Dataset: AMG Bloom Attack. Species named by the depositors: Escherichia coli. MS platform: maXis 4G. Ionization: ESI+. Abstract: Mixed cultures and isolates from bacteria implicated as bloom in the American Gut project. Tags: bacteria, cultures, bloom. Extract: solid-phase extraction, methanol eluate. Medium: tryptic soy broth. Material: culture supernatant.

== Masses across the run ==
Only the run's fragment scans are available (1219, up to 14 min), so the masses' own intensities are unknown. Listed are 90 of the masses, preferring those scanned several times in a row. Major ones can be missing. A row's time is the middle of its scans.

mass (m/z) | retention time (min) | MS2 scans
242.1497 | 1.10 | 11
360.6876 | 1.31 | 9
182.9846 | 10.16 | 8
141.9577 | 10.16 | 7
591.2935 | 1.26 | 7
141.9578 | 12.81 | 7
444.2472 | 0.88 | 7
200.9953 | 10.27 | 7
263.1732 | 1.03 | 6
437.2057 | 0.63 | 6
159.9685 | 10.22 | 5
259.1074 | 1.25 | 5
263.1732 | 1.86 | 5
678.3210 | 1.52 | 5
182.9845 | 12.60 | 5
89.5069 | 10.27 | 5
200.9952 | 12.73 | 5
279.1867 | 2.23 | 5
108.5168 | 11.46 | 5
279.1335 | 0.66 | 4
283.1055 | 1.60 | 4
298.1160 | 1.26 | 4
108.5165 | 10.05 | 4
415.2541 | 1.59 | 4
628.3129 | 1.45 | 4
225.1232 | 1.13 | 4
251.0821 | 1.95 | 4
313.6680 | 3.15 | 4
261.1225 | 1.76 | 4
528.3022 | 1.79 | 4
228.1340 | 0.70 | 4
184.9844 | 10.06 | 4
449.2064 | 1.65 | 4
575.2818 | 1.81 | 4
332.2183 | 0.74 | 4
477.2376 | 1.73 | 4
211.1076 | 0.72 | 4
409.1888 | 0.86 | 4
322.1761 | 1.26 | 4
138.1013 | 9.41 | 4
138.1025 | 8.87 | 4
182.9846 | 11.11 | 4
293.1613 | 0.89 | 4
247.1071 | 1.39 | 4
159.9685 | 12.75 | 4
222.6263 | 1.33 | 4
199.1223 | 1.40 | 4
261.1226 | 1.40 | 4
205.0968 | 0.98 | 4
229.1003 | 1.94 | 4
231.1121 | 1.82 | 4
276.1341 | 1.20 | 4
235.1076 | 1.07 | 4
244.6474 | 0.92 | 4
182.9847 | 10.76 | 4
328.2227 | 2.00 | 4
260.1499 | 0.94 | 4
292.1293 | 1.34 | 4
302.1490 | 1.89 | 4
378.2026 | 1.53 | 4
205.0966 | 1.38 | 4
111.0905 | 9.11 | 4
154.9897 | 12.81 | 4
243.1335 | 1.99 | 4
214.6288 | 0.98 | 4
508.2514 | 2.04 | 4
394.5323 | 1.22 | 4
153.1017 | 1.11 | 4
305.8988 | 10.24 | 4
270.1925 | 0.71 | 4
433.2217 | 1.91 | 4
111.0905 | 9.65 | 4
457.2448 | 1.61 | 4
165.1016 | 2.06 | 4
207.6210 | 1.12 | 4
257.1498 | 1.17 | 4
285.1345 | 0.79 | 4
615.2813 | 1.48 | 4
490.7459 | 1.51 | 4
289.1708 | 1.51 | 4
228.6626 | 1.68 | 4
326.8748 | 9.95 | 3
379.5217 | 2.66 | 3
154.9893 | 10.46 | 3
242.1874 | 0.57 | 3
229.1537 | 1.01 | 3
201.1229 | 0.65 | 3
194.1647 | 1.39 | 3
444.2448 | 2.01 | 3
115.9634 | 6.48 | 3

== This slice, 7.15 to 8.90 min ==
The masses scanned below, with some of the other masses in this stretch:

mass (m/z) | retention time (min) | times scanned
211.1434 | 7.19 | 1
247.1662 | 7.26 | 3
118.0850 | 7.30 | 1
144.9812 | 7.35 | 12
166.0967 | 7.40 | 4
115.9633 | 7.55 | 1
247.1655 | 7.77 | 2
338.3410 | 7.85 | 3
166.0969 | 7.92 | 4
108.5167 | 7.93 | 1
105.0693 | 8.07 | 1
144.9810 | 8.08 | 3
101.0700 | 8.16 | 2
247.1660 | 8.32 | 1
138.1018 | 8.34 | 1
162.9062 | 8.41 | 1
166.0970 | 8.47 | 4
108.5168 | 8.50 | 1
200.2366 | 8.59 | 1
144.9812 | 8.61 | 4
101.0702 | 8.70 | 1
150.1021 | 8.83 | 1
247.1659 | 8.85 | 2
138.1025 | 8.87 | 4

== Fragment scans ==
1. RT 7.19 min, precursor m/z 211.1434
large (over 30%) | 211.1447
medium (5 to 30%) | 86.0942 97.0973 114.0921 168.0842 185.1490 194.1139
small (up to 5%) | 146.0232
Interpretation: The ion is C11H19N2O2+. This scan alone may not settle the call.

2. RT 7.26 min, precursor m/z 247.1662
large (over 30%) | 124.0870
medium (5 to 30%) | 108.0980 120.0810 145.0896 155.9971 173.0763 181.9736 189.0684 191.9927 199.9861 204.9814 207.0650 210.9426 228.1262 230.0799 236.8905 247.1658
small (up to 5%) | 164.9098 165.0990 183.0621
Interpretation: The ion is C12H19N6+. This scan alone may not settle the call. Confidence 0.92.

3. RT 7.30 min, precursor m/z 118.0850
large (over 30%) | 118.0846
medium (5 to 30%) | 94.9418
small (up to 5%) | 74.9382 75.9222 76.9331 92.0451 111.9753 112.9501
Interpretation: Tentative composition C5H12NO2+. This scan alone may not settle the call.

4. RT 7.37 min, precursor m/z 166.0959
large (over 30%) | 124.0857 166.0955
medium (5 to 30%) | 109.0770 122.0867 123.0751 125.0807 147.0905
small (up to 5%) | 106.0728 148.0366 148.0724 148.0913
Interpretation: Losses from the precursor: C2H2O to 124.0857. Likely formula C8H11N3O ([M+H]+, ion C8H12N3O+). This scan alone may not settle the call. Confidence 0.76.

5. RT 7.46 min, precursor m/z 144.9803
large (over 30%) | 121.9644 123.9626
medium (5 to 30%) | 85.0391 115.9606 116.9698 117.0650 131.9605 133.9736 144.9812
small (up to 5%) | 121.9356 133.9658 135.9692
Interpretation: Reads as inorganic or metal-containing ion. Confidence 0.80.

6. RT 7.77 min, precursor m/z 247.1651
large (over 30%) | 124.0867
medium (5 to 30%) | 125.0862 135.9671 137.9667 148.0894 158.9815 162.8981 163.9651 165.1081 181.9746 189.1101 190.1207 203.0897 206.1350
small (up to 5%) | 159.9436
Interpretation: Tentative composition C12H19N6+. This scan alone may not settle the call. Confidence 0.77.

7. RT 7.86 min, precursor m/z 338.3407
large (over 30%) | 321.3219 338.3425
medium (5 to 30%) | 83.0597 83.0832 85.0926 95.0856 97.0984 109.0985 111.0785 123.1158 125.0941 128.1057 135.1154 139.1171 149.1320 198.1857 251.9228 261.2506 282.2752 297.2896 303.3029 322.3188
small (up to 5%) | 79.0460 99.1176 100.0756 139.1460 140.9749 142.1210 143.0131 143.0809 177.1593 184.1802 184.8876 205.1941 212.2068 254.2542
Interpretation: Losses from the precursor: H2O + NH3 to 303.3029, C4H8 to 282.2752. Fragments: 303.3029 C22H39+, 135.1154 C10H15+. Tentative composition C22H44NO+.

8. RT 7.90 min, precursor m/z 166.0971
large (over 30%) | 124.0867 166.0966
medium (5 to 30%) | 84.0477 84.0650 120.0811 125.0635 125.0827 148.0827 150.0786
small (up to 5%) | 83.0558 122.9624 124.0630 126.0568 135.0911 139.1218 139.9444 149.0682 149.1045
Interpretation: Losses from the precursor: C2H2O to 124.0867. Likely formula C8H11N3O ([M+H]+, ion C8H12N3O+). This scan alone may not settle the call. Confidence 0.90.
Chance of each structure for C8H11N3O [M+H]+:
  N-(2,5-dimethylpyrimidin-4-yl)acetamide, CC(=O)Nc1nc(C)ncc1C (in silico): 0.06
  CC(=O)Nc1cnc(C)nc1C (in silico): 0.05
  1-(4,6-dimethyl-1,3,5-triazin-2-yl)propan-2-one, CC(=O)Cc1nc(C)nc(C)n1: 0.03
  something else: 0.86

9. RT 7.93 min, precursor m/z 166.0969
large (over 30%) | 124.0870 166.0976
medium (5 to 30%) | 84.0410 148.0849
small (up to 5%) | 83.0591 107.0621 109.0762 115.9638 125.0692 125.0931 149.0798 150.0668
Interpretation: Fragments: 148.0849 C8H10N3+, 125.0692 C6H9N2O+, 124.0870 C6H10N3+, 83.0591 C4H7N2+. Likely formula C8H11N3O ([M+H]+, ion C8H12N3O+). Confidence 0.97. Class: Organonitrogen compounds.
Chance of each structure for C8H11N3O [M+H]+:
  N-(4,6-dimethylpyrimidin-2-yl)acetamide, CC(=O)Nc1nc(C)cc(C)n1: 0.05
  N-(2,5-dimethylpyrimidin-4-yl)acetamide, CC(=O)Nc1nc(C)ncc1C (in silico): 0.05
  something else: 0.90

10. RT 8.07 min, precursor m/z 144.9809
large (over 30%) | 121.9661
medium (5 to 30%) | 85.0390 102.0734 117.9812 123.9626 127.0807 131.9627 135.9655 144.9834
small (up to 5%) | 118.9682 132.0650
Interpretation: Reads as inorganic or metal-containing ion. Confidence 0.80.

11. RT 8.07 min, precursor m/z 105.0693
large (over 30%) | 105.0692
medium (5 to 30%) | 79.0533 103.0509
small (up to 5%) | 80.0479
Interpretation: The ion is C8H9+. This scan alone may not settle the call.

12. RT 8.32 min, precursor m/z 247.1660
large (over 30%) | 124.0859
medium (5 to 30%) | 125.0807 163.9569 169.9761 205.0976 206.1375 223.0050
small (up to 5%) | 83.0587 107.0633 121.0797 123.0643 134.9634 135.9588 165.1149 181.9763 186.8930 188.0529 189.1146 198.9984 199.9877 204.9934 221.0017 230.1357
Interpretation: The ion is C12H19N6+. This scan alone may not settle the call. Confidence 0.93.

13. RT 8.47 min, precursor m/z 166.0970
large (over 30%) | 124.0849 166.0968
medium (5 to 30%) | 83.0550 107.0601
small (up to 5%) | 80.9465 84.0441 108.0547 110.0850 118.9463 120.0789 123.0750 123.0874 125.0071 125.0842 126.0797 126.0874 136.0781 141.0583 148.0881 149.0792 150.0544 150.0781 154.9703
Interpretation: Losses from the precursor: C2H2O to 124.0849. The ion is C8H12N3O+. This scan alone may not settle the call.

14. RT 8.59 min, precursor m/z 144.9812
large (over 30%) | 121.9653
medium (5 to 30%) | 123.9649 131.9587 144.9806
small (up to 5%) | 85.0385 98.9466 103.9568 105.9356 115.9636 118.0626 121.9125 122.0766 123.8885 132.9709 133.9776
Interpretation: Reads as inorganic or metal-containing ion. Confidence 0.80.

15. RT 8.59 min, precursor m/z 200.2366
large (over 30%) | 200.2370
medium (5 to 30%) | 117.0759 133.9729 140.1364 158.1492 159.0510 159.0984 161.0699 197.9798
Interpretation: Tentative composition C13H30N+. This scan alone may not settle the call.

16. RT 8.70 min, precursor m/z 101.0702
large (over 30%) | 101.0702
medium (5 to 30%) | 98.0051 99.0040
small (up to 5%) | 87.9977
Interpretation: Tentative composition C4H9N2O+. This scan alone may not settle the call.

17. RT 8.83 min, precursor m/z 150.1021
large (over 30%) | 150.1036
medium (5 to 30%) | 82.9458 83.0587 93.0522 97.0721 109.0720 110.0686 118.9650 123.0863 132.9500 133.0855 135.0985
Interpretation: Tentative composition C8H12N3+. This scan alone may not settle the call.

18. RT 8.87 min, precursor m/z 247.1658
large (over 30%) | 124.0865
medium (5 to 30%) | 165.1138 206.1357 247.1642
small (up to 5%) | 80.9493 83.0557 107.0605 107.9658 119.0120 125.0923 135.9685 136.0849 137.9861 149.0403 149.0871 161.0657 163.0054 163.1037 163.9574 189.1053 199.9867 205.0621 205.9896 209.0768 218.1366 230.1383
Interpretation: Tentative composition C12H19N6+. This scan alone may not settle the call. Confidence 0.90.

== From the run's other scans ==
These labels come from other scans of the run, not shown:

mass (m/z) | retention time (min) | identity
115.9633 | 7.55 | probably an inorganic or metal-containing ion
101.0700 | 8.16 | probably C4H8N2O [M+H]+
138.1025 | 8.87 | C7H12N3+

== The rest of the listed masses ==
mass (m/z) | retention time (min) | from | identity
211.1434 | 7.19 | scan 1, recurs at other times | probably C11H19N2O2+ (perhaps background, or a peak's tail)
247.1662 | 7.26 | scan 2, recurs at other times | probably C12H19N6+ (perhaps background, or a peak's tail)
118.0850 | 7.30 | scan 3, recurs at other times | tentatively C5H12NO2+ (perhaps background, or a peak's tail)
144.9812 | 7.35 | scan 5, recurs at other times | probably an inorganic or metal-containing ion (perhaps background, or a peak's tail)
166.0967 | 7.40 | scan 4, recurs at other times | probably C8H11N3O [M+H]+ (perhaps background, or a peak's tail)
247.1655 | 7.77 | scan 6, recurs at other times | tentatively C12H19N6+ (perhaps background, or a peak's tail)
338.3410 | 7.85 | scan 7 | tentatively C22H44NO+
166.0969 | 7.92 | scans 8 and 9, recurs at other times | probably C8H11N3O [M+H]+ (perhaps background, or a peak's tail)
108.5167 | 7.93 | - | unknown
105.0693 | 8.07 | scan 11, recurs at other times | probably C8H9+ (perhaps background, or a peak's tail)
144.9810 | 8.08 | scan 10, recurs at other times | probably an inorganic or metal-containing ion (perhaps background, or a peak's tail)
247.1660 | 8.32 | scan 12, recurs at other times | probably C12H19N6+ (perhaps background, or a peak's tail)
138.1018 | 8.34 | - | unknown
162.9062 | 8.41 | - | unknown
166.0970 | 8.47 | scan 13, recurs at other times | probably C8H12N3O+ (perhaps background, or a peak's tail)
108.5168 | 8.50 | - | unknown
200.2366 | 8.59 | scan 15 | tentatively C13H30N+
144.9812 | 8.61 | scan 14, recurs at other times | probably an inorganic or metal-containing ion (perhaps background, or a peak's tail)
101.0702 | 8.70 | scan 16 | tentatively C4H9N2O+
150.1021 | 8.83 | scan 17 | tentatively C8H12N3+
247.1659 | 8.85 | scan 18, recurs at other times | tentatively C12H19N6+ (perhaps background, or a peak's tail)